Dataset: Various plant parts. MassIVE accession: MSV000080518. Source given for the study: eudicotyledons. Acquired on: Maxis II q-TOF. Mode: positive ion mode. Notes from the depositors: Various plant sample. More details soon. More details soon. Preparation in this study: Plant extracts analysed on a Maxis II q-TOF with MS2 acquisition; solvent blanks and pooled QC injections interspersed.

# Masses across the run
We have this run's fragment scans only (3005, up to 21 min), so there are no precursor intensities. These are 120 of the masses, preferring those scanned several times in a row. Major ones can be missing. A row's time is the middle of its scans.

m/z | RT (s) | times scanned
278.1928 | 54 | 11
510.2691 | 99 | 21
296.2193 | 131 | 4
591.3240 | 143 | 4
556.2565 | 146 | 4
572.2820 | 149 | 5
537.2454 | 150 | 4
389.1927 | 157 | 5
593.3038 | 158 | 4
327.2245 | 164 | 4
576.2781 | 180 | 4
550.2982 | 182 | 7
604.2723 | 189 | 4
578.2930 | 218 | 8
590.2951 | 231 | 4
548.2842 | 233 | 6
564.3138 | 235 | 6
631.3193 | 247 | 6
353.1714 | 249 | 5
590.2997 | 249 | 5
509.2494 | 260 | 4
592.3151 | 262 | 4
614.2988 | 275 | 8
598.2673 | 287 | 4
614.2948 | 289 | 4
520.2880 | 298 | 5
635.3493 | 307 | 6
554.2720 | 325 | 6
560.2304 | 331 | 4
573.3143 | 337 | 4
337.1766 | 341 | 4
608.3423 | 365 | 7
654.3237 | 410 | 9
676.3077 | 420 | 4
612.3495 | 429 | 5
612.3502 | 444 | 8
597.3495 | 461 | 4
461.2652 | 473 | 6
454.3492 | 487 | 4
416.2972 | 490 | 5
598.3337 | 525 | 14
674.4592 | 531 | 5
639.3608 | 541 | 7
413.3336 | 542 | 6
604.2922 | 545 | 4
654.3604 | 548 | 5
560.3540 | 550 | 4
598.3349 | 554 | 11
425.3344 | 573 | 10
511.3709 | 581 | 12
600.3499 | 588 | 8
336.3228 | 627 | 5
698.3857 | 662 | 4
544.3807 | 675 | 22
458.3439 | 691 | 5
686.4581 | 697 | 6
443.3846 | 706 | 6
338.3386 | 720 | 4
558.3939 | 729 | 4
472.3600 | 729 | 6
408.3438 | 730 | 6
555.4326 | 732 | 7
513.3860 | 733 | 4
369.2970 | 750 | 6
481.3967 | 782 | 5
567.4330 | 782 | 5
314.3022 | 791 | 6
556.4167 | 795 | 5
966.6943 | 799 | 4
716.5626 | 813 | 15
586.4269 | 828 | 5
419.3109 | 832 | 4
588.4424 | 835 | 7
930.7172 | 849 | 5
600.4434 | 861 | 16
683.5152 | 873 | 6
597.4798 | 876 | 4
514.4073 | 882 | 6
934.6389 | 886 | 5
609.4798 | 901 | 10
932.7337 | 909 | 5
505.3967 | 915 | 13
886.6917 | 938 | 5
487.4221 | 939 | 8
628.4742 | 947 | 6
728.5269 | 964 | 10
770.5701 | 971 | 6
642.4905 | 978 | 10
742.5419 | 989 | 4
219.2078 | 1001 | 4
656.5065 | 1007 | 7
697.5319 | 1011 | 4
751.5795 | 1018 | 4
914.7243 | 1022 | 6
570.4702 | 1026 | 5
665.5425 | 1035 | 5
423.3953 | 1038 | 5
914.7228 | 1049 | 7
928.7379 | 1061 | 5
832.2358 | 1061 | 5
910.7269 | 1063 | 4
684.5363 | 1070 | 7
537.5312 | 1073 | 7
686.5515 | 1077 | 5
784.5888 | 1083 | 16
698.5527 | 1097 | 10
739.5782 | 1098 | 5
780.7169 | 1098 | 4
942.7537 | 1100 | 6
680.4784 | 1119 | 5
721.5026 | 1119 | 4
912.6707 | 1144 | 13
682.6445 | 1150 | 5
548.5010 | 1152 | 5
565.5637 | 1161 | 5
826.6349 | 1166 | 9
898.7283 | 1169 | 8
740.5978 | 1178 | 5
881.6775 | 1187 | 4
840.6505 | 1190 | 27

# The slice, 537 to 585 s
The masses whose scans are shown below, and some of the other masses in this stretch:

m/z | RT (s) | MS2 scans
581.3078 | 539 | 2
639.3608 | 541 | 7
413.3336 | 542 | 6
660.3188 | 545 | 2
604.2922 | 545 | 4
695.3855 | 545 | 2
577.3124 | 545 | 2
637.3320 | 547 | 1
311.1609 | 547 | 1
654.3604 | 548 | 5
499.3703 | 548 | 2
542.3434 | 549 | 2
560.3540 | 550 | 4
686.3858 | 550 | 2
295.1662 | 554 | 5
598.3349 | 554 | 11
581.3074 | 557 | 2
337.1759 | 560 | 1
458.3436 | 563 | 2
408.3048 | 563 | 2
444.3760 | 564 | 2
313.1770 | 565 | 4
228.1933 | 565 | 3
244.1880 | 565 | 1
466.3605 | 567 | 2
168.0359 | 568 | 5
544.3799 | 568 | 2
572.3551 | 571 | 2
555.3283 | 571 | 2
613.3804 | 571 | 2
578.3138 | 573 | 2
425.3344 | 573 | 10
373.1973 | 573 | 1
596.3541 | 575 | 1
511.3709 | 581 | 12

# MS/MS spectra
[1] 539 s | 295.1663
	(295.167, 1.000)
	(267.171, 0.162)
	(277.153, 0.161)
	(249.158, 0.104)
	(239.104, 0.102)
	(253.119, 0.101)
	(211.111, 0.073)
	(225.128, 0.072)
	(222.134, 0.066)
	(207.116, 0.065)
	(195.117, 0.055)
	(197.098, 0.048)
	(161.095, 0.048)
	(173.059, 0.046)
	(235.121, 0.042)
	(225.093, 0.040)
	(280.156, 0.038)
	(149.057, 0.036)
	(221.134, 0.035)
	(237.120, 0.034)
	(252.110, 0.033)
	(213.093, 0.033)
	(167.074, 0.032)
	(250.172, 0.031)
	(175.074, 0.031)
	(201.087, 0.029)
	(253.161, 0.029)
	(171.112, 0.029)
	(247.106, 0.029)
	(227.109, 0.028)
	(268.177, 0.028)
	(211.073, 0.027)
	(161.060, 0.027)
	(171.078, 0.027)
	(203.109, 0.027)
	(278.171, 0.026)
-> Composition C20H23O2+; not identified further. This scan alone may not settle the call. Estimated probability 0.95.
Peaks: m/z 295.167 precursor | m/z 267.171 C19H23O+ | m/z 253.161 C18H21O+ | m/z 253.119 C17H17O2+ | m/z 239.104 C16H15O2+ | m/z 227.109 C15H15O2+ | m/z 225.128 C16H17O+ | m/z 221.134 C17H17+ | m/z 213.093 C14H13O2+ | m/z 211.111 C15H15O+ | m/z 211.073 C14H11O2+ | m/z 207.116 C16H15+ | m/z 203.109 C13H15O2+ | m/z 195.117 C15H15+ | m/z 175.074 C11H11O2+ | m/z 173.059 C11H9O2+ | m/z 161.095 C11H13O+ | m/z 161.060 C10H9O2+

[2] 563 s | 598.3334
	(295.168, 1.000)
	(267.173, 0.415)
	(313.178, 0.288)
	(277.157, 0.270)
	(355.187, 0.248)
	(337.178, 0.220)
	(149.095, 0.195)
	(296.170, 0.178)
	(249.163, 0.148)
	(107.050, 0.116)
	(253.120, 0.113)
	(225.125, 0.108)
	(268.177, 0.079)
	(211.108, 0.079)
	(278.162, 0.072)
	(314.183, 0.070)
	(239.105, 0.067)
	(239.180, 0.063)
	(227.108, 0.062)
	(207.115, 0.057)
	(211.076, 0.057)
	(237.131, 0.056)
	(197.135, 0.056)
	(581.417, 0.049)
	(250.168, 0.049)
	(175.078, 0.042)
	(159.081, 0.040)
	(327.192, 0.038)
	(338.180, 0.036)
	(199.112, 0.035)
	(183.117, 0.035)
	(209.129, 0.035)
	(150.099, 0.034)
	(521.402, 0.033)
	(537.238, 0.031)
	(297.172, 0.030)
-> Ion formula probably C34H48NO8+. Estimated probability 0.59.
Peaks: m/z 355.187 C22H27O4+ | m/z 337.178 C22H25O3+ | m/z 313.178 C20H25O3+ | m/z 295.168 C20H23O2+ | m/z 277.157 C20H21O+ | m/z 267.173 C19H23O+ | m/z 253.120 C17H17O2+ | m/z 249.163 C19H21+ | m/z 239.180 C18H23+ | m/z 239.105 C16H15O2+ | m/z 237.131 C10H21O6+ | m/z 227.108 C15H15O2+ | m/z 225.125 C16H17O+ | m/z 211.076 C14H11O2+ | m/z 207.115 C16H15+ | m/z 159.081 C11H11O+ | m/z 149.095 C10H13O+ | m/z 107.050 C7H7O+

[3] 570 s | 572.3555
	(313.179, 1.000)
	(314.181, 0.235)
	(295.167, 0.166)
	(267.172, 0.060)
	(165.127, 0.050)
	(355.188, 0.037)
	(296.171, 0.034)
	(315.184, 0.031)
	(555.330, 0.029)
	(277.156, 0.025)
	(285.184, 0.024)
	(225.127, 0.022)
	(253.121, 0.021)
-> Ion formula probably C33H50NO7+. Estimated probability 0.50.
Peaks: m/z 313.179 C20H25O3+ | m/z 295.167 C20H23O2+ | m/z 267.172 C19H23O+ | m/z 165.127 C11H17O+

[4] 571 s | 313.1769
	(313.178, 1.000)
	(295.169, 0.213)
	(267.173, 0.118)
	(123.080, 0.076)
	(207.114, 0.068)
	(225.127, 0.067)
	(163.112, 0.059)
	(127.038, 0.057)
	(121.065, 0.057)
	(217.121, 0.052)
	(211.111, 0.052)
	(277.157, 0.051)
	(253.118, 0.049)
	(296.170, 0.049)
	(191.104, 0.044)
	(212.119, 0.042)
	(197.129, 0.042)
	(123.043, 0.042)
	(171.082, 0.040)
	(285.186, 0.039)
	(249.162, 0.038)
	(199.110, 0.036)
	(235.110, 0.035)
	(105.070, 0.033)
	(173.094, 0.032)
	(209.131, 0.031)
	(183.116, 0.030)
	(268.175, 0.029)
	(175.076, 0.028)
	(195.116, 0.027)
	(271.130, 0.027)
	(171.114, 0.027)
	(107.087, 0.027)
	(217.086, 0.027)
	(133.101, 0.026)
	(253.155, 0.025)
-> C20H25O3+; most likely C20H24O3 as [M+H]+. No structure assigned. This scan alone may not settle the call. Estimated probability 0.71.
Peaks: m/z 313.178 precursor | m/z 295.169 C20H23O2+ | m/z 285.186 C19H25O2+ | m/z 277.157 C20H21O+ | m/z 271.130 C17H19O3+ | m/z 267.173 C19H23O+ | m/z 253.155 C18H21O+ | m/z 249.162 C19H21+ | m/z 235.110 C17H15O+ | m/z 225.127 C16H17O+ | m/z 217.121 C14H17O2+ | m/z 217.086 C13H13O3+ | m/z 211.111 C15H15O+ | m/z 209.131 C16H17+ | m/z 207.114 C16H15+ | m/z 199.110 C14H15O+ | m/z 195.116 C15H15+ | m/z 183.116 C14H15+ | m/z 175.076 C11H11O2+ | m/z 173.094 C12H13O+ | m/z 171.082 C12H11O+ | m/z 163.112 C11H15O+ | m/z 133.101 C10H13+ | m/z 127.038 C6H7O3+ | m/z 123.080 C8H11O+ | m/z 123.043 C7H7O2+ | m/z 121.065 C8H9O+ | m/z 107.087 C8H11+ | m/z 105.070 C8H9+

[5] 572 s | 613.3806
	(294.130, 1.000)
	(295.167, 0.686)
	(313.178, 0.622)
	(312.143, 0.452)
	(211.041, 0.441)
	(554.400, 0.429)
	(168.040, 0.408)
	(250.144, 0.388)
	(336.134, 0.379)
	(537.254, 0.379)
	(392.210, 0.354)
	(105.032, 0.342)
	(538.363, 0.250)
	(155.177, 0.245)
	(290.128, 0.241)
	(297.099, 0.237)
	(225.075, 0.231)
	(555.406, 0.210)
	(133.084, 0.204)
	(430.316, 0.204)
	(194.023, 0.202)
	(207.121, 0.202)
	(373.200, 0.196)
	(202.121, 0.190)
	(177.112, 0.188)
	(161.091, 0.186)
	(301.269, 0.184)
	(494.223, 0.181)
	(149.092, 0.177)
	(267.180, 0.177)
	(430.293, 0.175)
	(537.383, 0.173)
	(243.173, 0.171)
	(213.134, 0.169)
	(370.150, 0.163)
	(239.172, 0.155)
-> By mass alone: 155.177 C11H23+.

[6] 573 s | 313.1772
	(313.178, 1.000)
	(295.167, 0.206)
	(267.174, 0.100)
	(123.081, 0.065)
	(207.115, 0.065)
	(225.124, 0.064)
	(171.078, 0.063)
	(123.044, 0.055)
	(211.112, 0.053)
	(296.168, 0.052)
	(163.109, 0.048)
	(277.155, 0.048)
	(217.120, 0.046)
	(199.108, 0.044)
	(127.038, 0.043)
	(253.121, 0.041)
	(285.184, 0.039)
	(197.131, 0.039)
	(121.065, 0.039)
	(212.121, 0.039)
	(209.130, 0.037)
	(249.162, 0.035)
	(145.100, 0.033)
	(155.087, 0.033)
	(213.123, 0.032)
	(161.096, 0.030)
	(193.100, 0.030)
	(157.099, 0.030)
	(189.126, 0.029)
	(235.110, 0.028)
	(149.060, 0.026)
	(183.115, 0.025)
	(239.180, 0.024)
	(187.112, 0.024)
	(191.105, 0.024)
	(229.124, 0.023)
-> Ion formula probably C20H25O3+. Estimated probability 0.76.
Peaks: m/z 313.178 precursor | m/z 295.167 C20H23O2+ | m/z 285.184 C19H25O2+ | m/z 277.155 C20H21O+ | m/z 267.174 C19H23O+ | m/z 253.121 C17H17O2+ | m/z 249.162 C19H21+ | m/z 239.180 C18H23+ | m/z 235.110 C17H15O+ | m/z 229.124 C15H17O2+ | m/z 217.120 C14H17O2+ | m/z 211.112 C15H15O+ | m/z 209.130 C16H17+ | m/z 207.115 C16H15+ | m/z 197.131 C15H17+ | m/z 193.100 C15H13+ | m/z 191.105 C12H15O2+ | m/z 189.126 C13H17O+ | m/z 187.112 C13H15O+ | m/z 183.115 C14H15+ | m/z 171.078 C12H11O+ | m/z 161.096 C11H13O+ | m/z 149.060 C9H9O2+ | m/z 145.100 C11H13+ | m/z 127.038 C6H7O3+ | m/z 123.081 C8H11O+ | m/z 123.044 C7H7O2+ | m/z 121.065 C8H9O+

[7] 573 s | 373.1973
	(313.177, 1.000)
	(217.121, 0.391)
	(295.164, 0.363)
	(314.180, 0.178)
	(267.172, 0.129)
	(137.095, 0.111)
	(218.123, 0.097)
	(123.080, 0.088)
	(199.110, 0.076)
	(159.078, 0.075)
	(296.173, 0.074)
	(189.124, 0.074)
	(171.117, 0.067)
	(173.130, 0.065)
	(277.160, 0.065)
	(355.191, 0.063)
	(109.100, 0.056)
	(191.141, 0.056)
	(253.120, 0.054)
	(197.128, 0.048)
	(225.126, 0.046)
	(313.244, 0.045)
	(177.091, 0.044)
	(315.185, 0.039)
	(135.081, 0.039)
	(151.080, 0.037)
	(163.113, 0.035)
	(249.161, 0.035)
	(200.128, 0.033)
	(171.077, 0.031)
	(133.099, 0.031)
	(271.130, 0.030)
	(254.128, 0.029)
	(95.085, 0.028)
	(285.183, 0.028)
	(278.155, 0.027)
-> Ion formula probably C22H29O5+. Estimated probability 0.55.
Peaks: m/z 355.191 C22H27O4+ | m/z 313.177 C20H25O3+ | m/z 277.160 C20H21O+ | m/z 267.172 C19H23O+ | m/z 253.120 C17H17O2+ | m/z 225.126 C16H17O+ | m/z 217.121 C14H17O2+ | m/z 199.110 C14H15O+ | m/z 191.141 C13H19O+ | m/z 177.091 C11H13O2+ | m/z 173.130 C13H17+ | m/z 171.117 C13H15+ | m/z 137.095 C9H13O+ | m/z 123.080 C8H11O+ | m/z 109.100 C8H13+

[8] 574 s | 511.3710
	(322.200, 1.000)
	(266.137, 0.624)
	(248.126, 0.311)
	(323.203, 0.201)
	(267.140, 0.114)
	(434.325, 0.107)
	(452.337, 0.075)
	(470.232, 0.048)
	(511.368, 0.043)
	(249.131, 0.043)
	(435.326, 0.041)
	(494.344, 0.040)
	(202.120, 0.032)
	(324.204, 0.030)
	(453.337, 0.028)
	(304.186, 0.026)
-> Ion formula probably C28H51N2O6+. Estimated probability 0.68.
Peaks: m/z 511.368 precursor | m/z 452.337 C26H46NO5+ | m/z 434.325 C26H44NO4+ | m/z 322.200 C18H28NO4+ | m/z 266.137 C14H20NO4+ | m/z 248.126 C14H18NO3+

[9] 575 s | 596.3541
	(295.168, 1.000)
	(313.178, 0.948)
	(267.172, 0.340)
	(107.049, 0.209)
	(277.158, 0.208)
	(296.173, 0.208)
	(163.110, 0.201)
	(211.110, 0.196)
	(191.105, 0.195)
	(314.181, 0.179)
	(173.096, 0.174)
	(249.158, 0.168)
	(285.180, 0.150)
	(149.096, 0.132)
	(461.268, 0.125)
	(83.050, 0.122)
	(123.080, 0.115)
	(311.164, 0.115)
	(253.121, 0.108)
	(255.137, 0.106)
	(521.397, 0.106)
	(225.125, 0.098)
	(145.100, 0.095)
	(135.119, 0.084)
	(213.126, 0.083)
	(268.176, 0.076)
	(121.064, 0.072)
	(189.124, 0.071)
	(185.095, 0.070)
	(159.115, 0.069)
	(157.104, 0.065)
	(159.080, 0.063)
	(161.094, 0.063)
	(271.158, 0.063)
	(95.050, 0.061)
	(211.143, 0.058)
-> Ion formula probably C35H50NO7+. Estimated probability 0.75.
Peaks: m/z 461.268 C30H37O4+ | m/z 313.178 C20H25O3+ | m/z 311.164 C20H23O3+ | m/z 295.168 C20H23O2+ | m/z 277.158 C20H21O+ | m/z 267.172 C19H23O+ | m/z 255.137 C17H19O2+ | m/z 253.121 C17H17O2+ | m/z 225.125 C16H17O+ | m/z 213.126 C15H17O+ | m/z 211.110 C15H15O+ | m/z 191.105 C12H15O2+ | m/z 185.095 C13H13O+ | m/z 173.096 C12H13O+ | m/z 163.110 C11H15O+ | m/z 159.115 C12H15+ | m/z 159.080 C11H11O+ | m/z 149.096 C10H13O+ | m/z 145.100 C11H13+ | m/z 123.080 C8H11O+ | m/z 121.064 C8H9O+ | m/z 107.049 C7H7O+ | m/z 95.050 C6H7O+ | m/z 83.050 C5H7O+

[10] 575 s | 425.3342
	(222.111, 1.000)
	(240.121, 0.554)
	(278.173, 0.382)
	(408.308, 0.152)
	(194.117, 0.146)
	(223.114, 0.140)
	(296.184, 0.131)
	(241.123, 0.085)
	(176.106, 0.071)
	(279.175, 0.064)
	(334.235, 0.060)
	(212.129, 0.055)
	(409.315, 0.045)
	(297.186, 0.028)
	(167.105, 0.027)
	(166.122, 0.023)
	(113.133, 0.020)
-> Candidate ion formulas, none certain: C24H45N2O4+ 0.69. Under C24H45N2O4+: assigned ions: 408.308 C24H42NO4+, 296.184 C16H26NO4+, 240.121 C12H18NO4+, 222.111 C12H16NO3+, 212.129 C11H18NO3+, 194.117 C11H16NO2+, 176.106 C11H14NO+. Neutral losses: NH3 to 408.308.

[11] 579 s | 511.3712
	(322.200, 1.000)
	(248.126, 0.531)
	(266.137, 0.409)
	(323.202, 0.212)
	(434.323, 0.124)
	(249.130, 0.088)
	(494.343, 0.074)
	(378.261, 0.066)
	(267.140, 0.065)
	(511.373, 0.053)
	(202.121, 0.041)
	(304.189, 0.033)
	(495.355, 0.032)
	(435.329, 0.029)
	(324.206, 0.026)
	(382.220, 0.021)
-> Ion formula probably C28H51N2O6+. Estimated probability 0.68.
Peaks: m/z 511.373 precursor | m/z 494.343 C28H48NO6+ | m/z 434.323 C26H44NO4+ | m/z 378.261 C22H36NO4+ | m/z 322.200 C18H28NO4+ | m/z 266.137 C14H20NO4+ | m/z 248.126 C14H18NO3+ | m/z 202.121 C13H16NO+

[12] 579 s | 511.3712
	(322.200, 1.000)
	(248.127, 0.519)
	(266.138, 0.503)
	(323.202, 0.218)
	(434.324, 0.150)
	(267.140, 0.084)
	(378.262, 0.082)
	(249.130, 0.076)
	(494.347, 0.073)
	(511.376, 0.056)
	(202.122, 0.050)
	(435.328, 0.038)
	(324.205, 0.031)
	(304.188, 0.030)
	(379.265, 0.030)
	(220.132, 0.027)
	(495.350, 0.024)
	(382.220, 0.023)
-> Ion formula probably C28H51N2O6+. Estimated probability 0.68.
Peaks: m/z 511.376 precursor | m/z 494.347 C28H48NO6+ | m/z 434.324 C26H44NO4+ | m/z 378.262 C22H36NO4+ | m/z 322.200 C18H28NO4+ | m/z 266.138 C14H20NO4+ | m/z 248.127 C14H18NO3+ | m/z 202.122 C13H16NO+

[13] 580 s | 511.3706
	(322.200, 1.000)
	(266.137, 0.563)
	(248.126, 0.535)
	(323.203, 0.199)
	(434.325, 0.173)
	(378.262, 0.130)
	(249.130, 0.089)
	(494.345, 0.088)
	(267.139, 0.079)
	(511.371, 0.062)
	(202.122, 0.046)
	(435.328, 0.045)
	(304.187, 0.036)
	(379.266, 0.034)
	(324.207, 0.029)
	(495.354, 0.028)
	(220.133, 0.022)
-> Ion formula probably C28H51N2O6+. Estimated probability 0.68.
Peaks: m/z 511.371 precursor | m/z 494.345 C28H48NO6+ | m/z 434.325 C26H44NO4+ | m/z 378.262 C22H36NO4+ | m/z 322.200 C18H28NO4+ | m/z 266.137 C14H20NO4+ | m/z 248.126 C14H18NO3+ | m/z 202.122 C13H16NO+

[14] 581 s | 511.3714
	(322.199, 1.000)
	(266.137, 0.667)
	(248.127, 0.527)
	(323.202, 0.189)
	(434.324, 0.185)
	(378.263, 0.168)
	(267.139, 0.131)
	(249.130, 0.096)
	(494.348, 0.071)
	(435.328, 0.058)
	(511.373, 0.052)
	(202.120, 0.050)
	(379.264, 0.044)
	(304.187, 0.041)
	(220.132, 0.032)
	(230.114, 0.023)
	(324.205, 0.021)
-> Ion formula probably C28H51N2O6+. Estimated probability 0.68.
Peaks: m/z 511.373 precursor | m/z 494.348 C28H48NO6+ | m/z 434.324 C26H44NO4+ | m/z 378.263 C22H36NO4+ | m/z 322.199 C18H28NO4+ | m/z 266.137 C14H20NO4+ | m/z 248.127 C14H18NO3+

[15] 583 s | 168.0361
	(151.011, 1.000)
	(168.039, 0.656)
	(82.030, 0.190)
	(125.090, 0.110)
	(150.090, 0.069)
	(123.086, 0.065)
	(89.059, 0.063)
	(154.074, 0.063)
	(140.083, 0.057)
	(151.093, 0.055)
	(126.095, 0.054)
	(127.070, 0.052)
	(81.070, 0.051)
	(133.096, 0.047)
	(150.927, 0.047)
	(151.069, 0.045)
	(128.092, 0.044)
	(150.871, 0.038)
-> Candidate ion formulas, none certain: C4H7N3NaO3+ 0.13. Neutral losses: NH3 to 151.011.

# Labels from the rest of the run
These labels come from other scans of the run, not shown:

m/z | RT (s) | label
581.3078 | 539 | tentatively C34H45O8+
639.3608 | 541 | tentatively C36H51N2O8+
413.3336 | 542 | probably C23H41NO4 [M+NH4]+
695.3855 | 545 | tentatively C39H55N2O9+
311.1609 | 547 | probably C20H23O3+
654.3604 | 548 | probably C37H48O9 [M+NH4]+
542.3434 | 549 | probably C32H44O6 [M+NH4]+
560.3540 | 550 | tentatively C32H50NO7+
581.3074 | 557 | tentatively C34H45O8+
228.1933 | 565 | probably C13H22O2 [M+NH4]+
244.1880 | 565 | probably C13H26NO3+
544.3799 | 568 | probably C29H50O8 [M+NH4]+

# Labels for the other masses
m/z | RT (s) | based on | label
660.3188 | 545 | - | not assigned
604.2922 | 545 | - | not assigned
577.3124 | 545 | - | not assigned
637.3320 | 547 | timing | probably [M+H]+ of the molecule that gives 654.3604 (C37H48O9)
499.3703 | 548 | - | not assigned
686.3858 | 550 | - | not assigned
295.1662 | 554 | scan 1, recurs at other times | probably C20H23O2+ (perhaps background, or a peak's tail)
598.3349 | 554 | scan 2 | tentatively C34H48NO8+
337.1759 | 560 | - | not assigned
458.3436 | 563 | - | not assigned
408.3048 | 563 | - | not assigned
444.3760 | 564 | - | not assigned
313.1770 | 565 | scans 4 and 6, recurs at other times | probably C20H24O3 [M+H]+ (perhaps background, or a peak's tail)
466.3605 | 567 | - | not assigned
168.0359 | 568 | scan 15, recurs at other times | not assigned (perhaps background, or a peak's tail)
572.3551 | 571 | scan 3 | tentatively C33H50NO7+
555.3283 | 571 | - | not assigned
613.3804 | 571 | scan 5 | not assigned
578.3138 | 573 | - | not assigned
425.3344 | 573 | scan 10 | not assigned
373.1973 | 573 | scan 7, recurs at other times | tentatively C22H29O5+ (perhaps background, or a peak's tail)
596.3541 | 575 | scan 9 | tentatively C35H50NO7+
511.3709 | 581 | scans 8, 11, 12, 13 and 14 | tentatively C28H51N2O6+

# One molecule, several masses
- At 548 s, 2 masses probably come from one molecule, C37H48O9: 654.3604 [M+NH4]+ and 637.3320 [M+H]+.